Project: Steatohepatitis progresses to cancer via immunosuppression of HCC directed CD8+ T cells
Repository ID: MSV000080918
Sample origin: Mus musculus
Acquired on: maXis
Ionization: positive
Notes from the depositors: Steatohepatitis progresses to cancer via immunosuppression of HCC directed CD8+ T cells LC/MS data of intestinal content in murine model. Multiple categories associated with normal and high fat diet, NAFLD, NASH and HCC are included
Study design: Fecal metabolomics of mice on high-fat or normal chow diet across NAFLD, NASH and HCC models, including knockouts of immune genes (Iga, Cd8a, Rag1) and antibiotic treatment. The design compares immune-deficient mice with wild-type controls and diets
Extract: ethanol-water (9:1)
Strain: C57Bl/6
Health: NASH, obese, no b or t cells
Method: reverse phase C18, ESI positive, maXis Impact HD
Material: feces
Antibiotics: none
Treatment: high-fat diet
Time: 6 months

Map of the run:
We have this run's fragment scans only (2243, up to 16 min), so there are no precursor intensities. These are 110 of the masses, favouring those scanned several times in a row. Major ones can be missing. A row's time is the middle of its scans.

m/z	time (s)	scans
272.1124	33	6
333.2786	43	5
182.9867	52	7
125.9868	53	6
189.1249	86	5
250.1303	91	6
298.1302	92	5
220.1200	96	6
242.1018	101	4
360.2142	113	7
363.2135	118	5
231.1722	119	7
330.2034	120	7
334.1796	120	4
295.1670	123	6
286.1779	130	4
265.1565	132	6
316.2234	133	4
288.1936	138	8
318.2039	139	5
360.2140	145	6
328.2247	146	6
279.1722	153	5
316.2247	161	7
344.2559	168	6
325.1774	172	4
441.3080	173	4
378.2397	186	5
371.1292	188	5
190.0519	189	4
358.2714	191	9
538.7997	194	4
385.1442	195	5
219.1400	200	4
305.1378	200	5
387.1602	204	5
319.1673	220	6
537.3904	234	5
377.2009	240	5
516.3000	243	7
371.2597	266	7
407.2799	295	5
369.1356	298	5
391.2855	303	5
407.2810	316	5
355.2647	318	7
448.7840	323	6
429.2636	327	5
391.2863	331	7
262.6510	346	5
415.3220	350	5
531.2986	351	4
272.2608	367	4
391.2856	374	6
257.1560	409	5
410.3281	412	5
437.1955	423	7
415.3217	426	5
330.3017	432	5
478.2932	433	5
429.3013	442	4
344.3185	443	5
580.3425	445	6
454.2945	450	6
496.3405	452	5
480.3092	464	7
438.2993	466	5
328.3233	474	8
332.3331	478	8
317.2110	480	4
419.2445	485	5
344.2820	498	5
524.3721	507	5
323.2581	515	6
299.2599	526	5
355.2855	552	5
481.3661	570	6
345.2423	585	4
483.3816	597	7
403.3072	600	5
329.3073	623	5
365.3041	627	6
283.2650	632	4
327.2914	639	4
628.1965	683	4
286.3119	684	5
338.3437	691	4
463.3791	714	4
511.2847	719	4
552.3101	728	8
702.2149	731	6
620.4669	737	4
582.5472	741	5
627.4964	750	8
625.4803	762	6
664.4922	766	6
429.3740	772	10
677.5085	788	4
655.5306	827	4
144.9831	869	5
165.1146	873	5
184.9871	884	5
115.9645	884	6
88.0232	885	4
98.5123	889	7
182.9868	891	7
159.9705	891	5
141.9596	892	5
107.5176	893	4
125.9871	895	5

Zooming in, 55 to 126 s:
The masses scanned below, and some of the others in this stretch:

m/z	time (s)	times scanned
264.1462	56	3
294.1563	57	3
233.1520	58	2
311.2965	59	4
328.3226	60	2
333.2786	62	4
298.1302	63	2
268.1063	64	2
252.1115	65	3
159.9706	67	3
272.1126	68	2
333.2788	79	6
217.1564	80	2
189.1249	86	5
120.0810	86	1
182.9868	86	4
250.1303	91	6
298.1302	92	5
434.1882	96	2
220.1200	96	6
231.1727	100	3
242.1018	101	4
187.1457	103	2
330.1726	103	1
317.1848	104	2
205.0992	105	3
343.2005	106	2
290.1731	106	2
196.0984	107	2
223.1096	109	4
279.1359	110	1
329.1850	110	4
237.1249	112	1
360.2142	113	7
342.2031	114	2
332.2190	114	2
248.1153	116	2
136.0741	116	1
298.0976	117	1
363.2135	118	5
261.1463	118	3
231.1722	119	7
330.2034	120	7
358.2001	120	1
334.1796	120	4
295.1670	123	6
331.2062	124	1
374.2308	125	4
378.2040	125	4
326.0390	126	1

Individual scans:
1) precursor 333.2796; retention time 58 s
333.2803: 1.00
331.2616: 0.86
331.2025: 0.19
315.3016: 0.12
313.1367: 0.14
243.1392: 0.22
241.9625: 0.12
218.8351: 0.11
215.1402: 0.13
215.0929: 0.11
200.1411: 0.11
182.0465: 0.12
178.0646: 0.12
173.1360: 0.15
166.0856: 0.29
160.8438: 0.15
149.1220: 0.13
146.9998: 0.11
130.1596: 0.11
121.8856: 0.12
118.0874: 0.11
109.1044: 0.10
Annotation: Fragments with one fitting formula: 130.1596 C8H20N+, 118.0874 C5H12NO2+. Formula: undetermined. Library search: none.

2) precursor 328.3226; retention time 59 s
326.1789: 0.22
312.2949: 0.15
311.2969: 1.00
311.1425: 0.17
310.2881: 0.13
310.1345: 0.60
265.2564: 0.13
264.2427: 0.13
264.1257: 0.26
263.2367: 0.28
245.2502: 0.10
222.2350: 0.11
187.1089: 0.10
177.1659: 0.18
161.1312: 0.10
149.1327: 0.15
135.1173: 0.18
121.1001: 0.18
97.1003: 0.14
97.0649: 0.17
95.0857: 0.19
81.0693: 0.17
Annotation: Tentative composition C20H42NO2+. (p = 0.86).
Peak assignments:
81.0693 C6H9+
95.0857 C7H11+
97.0649 C6H9O+
97.1003 C7H13+
121.1001 C9H13+
135.1173 C10H15+
149.1327 C11H17+
161.1312 C12H17+
311.2969 C20H39O2+ (loss of NH3)

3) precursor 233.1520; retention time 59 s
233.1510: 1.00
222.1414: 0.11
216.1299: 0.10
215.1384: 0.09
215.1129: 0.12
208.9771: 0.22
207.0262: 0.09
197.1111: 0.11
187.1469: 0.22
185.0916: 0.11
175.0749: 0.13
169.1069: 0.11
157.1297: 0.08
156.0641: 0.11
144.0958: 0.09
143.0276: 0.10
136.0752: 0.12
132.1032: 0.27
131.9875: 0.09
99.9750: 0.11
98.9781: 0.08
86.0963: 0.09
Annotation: The ion is C10H21N2O4+. A better scan would help confirm this.

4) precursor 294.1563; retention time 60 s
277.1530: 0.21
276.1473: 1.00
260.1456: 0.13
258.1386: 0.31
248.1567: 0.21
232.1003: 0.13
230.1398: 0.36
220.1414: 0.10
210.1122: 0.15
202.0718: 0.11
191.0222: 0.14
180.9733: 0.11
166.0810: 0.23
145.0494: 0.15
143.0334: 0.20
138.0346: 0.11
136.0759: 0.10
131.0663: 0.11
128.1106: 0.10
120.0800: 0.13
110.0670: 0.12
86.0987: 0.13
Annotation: The ion is C12H24NO7+. A better scan would help confirm this.

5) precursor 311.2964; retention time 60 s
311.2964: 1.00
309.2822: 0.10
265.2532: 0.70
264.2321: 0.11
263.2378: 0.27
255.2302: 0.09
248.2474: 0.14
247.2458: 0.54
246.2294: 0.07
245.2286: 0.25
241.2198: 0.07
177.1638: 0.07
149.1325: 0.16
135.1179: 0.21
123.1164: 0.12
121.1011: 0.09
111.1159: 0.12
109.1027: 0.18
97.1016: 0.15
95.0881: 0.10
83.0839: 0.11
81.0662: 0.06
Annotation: Likely the lipid FA 18:1 ethyl ester (C20H38O2, [M+H]+). (p = 0.89).
Peak assignments:
83.0839 C6H11+
97.1016 C7H13+
109.1027 C8H13+
111.1159 C8H15+
121.1011 C9H13+
123.1164 C9H15+ (loss of C11H24O2)
135.1179 C10H15+
149.1325 C11H17+
245.2286 C18H29+
255.2302 C16H31O2+ (loss of C4H8)
263.2378 C18H31O+
265.2532 C18H33O+ (loss of C2H6O)
311.2964 C20H39O2+ (precursor)

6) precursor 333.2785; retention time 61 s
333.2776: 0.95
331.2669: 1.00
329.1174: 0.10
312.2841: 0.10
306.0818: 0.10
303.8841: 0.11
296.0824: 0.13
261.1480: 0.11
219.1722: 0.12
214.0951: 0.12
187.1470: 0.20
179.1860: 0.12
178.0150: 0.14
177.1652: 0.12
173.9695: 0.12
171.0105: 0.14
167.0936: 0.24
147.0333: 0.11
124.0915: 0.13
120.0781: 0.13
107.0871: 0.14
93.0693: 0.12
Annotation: The ion is C20H38NaO2+. This ion alone may not settle the call. Some main peaks are unassigned, so the spectrum may be mixed.

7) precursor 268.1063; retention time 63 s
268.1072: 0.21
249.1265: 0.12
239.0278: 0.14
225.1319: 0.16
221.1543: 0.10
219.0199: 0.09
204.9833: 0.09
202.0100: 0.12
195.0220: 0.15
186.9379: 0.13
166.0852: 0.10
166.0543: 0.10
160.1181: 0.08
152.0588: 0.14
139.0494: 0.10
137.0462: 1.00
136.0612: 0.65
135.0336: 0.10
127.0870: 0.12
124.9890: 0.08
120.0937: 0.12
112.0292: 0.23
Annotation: Likely formula C10H13N5O4 ([M+H]+, ion C10H14N5O4+). A better scan would help confirm this. (p = 0.74).
Peak assignments:
127.0870 C6H11N2O+ (loss of C4H3N3O3)
136.0612 C5H6N5+ (loss of C5H8O4)
137.0462 C5H5N4O+ (loss of C5H9NO3)

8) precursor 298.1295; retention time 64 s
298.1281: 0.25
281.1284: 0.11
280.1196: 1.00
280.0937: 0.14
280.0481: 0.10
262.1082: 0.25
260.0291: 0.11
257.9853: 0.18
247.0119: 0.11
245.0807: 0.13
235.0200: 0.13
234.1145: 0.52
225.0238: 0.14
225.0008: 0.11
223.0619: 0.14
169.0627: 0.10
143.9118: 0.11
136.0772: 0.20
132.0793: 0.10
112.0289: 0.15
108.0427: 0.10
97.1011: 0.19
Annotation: Tentative composition C14H20NO6+. (p = 0.57).
Peak assignments:
97.1011 C7H13+
108.0427 C6H6NO+ (loss of C8H14O5)
132.0793 C9H10N+ (loss of C5H10O6)
136.0772 C8H10NO+ (loss of C6H10O5)
223.0619 C11H11O5+ (loss of C3H9NO)
234.1145 C13H16NO3+ (loss of CH2O2 + H2O)
245.0807 C14H13O4+ (loss of 2 H2O + NH3)
262.1082 C14H16NO4+ (loss of 2 H2O)
280.1196 C14H18NO5+ (loss of H2O)
298.1281 C14H20NO6+ (precursor)

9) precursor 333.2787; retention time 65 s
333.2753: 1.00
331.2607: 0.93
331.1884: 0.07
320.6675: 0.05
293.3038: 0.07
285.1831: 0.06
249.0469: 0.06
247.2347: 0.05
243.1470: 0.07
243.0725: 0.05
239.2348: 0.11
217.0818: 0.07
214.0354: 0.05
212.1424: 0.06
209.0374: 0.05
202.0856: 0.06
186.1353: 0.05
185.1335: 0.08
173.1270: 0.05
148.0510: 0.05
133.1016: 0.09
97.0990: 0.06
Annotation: The ion is C20H38NaO2+. This ion alone may not settle the call.

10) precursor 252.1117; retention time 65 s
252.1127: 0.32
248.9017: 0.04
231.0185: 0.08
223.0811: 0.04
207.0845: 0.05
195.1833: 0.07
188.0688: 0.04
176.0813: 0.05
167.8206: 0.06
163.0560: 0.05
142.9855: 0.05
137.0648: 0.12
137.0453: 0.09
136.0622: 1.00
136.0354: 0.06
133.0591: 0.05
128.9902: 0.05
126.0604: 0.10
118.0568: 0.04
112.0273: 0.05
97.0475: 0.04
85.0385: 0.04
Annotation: Likely formula C10H13N5O3 ([M+H]+, ion C10H14N5O3+). A better scan would help confirm this. (p = 0.92).
Ranked candidates for C10H13N5O3 [M+H]+:
0.20 cordycepin, Nc1ncnc2c1ncn2C1OC(CO)CC1O
0.07 Deoxyadenosine, Nc1ncnc2c1ncn2C1CC(O)C(CO)O1
0.03 5'-deoxyadenosine, CC1OC(n2cnc3c(N)ncnc32)C(O)C1O
0.03 [2-[(6-aminopurin-9-yl)methyl]-1,3-dioxolan-4-yl]methanol, Nc1ncnc2c1ncn2CC1OCC(CO)O1
0.67 something else
Peak assignments:
85.0385 C3H5N2O+ (loss of C7H9N3O2)
136.0622 C5H6N5+ (loss of C5H8O3)
137.0453 C5H5N4O+ (loss of C5H9NO2)
176.0813 C9H10N3O+ (loss of CH4N2O2)

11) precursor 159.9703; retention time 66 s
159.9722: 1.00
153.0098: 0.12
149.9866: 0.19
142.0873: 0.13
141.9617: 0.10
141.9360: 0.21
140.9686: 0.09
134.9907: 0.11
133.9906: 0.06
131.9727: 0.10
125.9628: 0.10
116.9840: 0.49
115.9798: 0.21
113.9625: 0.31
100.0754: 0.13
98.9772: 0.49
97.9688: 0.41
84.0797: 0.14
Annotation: Mass differences fit CO2 to 115.9798. Formula: undetermined. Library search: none.

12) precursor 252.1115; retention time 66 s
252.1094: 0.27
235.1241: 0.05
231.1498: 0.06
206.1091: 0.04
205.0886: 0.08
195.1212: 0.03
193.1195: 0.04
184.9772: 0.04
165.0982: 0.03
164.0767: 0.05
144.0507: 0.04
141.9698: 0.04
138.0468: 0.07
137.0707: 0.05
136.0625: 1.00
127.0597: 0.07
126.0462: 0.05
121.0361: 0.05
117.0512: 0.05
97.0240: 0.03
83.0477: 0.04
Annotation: Likely formula C10H13N5O3 ([M+H]+, ion C10H14N5O3+). (p = 0.92).
Ranked candidates for C10H13N5O3 [M+H]+:
0.22 cordycepin, Nc1ncnc2c1ncn2C1OC(CO)CC1O
0.07 Deoxyadenosine, Nc1ncnc2c1ncn2C1CC(O)C(CO)O1
0.04 5'-deoxyadenosine, CC1OC(n2cnc3c(N)ncnc32)C(O)C1O
0.03 [2-[(6-aminopurin-9-yl)methyl]-1,3-dioxolan-4-yl]methanol, Nc1ncnc2c1ncn2CC1OCC(CO)O1
0.64 something else
Peak assignments:
127.0597 C4H7N4O+ (loss of C6H7NO2)
136.0625 C5H6N5+ (loss of C5H8O3)
137.0707 C7H9N2O+ (loss of C3H5N3O2)
252.1094 C10H14N5O3+ (precursor)

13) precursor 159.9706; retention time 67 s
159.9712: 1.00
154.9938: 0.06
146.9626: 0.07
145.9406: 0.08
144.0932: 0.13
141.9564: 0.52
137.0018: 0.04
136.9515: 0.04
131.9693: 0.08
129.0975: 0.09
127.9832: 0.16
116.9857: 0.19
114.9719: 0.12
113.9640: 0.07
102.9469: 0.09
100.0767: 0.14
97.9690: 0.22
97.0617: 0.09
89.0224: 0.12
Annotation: Tentative composition C4H2NO4S+. A better scan would help confirm this.

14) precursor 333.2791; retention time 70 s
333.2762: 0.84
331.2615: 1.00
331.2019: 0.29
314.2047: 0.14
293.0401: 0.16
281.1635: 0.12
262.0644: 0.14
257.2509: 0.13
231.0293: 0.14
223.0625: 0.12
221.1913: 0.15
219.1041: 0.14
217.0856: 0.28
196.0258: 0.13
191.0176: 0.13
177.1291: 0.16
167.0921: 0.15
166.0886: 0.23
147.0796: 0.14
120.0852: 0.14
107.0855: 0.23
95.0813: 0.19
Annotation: Tentative composition C22H37O2+. Some main peaks are unassigned, so the spectrum may be mixed.

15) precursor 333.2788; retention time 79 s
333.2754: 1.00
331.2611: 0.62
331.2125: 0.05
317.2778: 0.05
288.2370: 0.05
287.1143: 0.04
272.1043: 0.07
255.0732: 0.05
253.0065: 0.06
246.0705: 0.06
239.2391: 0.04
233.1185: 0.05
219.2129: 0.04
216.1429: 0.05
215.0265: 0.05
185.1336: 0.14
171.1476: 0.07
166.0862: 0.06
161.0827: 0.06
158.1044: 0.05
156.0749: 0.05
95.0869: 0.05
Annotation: Tentative composition C22H37O2+. A better scan would help confirm this.

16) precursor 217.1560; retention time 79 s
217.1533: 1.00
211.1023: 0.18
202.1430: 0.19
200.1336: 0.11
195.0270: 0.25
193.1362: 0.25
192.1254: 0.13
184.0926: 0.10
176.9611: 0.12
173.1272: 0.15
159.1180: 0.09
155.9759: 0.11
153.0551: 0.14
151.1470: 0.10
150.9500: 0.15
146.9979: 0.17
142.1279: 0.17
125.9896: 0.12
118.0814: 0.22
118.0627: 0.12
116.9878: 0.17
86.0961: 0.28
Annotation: Tentative composition C10H21N2O3+. A better scan would help confirm this. Some main peaks are unassigned, so the spectrum may be mixed.

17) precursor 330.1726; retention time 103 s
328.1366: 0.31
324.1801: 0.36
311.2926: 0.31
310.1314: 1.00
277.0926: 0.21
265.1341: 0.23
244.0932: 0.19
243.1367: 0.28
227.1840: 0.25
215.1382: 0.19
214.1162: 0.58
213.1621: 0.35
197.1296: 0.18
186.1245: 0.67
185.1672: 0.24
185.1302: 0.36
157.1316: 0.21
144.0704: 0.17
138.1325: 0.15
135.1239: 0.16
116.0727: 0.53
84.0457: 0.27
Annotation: Fragments with one fitting formula: 84.0457 C4H6NO+. Often a marker: 84.0457 (glutamate or glutamine fragment); isomers are possible. Formula: undetermined. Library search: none.

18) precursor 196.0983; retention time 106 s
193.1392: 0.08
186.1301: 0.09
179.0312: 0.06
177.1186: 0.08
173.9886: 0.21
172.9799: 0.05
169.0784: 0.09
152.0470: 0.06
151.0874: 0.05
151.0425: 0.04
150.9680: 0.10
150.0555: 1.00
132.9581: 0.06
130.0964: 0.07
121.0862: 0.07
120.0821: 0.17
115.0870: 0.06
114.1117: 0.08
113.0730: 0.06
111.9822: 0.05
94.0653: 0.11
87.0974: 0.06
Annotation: Tentative composition C10H14NO3+. (p = 0.65).
Peak assignments:
94.0653 C6H8N+ (loss of C4H6O3)
120.0821 C8H10N+ (loss of C2H4O3)
150.0555 C8H8NO2+ (loss of C2H6O)

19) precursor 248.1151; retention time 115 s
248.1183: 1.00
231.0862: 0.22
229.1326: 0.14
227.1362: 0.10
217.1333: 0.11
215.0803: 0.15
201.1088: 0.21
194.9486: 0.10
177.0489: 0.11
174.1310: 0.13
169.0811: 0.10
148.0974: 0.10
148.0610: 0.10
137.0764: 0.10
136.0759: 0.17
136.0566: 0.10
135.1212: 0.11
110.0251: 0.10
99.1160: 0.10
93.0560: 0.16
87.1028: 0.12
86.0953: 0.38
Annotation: Fragments with one fitting formula: 99.1160 C7H15+, 86.0953 C5H12N+. Often a marker: 86.0953 (leucine or isoleucine immonium); isomers are possible. Formula: undetermined. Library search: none.

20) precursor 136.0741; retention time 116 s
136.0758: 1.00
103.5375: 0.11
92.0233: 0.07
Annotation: Tentative composition C8H10NO+. Possibly formed in the source.

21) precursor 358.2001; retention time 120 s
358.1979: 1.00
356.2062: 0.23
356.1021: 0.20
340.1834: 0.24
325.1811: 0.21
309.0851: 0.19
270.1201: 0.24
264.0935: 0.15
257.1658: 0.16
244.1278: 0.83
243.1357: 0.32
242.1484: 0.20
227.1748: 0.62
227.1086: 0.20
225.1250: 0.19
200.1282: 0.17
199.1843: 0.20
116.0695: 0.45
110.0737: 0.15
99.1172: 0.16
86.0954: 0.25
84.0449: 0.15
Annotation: Likely formula C16H27N3O6 ([M+H]+, ion C16H28N3O6+). A better scan would help confirm this. (p = 0.88).
Peak assignments:
84.0449 C4H6NO+
86.0954 C5H12N+
99.1172 C7H15+
116.0695 C5H10NO2+
200.1282 C10H18NO3+ (loss of C6H10N2O3)
225.1250 C11H17N2O3+ (loss of C5H11NO3)
227.1086 C15H15O2+
227.1748 C12H23N2O2+ (loss of C4H5NO4)
242.1484 C11H20N3O3+ (loss of C5H8O3)
243.1357 C11H19N2O4+ (loss of C5H9NO2)
244.1278 C10H18N3O4+ (loss of C6H10O2)
340.1834 C16H26N3O5+ (loss of H2O)
358.1979 C16H28N3O6+ (precursor)

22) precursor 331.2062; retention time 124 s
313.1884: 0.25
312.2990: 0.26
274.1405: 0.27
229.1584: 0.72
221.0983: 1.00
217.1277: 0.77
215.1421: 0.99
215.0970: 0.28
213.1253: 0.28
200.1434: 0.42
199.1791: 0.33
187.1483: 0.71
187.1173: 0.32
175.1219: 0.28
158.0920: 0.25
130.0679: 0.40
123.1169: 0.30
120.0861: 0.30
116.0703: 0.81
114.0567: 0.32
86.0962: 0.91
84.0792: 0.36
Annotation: Tentative composition C15H28N3O5+. What was isolated is the M+1 isotope of that ion. (p = 0.60)

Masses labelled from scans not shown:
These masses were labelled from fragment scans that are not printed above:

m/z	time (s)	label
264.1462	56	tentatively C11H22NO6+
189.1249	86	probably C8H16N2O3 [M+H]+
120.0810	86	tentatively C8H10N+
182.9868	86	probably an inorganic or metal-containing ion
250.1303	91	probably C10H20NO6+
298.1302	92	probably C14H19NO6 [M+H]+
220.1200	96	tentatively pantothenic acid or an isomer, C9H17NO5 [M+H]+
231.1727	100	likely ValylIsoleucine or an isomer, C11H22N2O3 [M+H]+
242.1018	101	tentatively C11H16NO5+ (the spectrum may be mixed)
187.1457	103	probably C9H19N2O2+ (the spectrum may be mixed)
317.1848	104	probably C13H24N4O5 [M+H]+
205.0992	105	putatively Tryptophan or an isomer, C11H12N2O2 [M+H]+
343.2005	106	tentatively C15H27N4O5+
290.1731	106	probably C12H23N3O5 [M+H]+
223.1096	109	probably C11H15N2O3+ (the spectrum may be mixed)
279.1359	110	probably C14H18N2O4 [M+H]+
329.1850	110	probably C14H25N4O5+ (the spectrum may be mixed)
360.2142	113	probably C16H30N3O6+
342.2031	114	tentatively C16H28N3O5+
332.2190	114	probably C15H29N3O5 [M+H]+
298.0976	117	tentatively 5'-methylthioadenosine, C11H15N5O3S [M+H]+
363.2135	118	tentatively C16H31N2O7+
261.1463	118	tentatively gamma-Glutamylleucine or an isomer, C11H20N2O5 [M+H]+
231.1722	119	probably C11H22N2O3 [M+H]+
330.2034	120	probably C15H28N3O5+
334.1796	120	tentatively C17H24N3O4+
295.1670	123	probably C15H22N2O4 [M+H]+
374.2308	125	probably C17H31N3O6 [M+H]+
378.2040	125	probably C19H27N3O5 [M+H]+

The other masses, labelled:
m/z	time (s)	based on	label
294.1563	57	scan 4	probably C12H24NO7+
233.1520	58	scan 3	probably C10H21N2O4+
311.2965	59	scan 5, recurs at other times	likely FA 18:1 ethyl ester, C20H38O2 [M+H]+ (perhaps background, or a peak's tail)
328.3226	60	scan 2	tentatively C20H42NO2+
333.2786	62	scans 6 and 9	probably C20H38NaO2+ (the spectrum may be mixed)
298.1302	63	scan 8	tentatively C14H20NO6+
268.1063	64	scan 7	probably C10H13N5O4 [M+H]+
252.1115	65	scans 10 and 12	probably C10H13N5O3 [M+H]+
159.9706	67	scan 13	tentatively C4H2NO4S+
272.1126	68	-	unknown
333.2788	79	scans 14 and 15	tentatively C22H37O2+ (the spectrum may be mixed)
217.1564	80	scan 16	tentatively C10H21N2O3+ (the spectrum may be mixed)
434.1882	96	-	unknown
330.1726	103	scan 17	unknown
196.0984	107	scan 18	tentatively C10H14NO3+
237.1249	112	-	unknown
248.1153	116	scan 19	unknown
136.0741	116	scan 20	tentatively C8H10NO+
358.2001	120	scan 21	probably C16H27N3O6 [M+H]+
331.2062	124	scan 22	perhaps an isotope peak of C15H28N3O5+
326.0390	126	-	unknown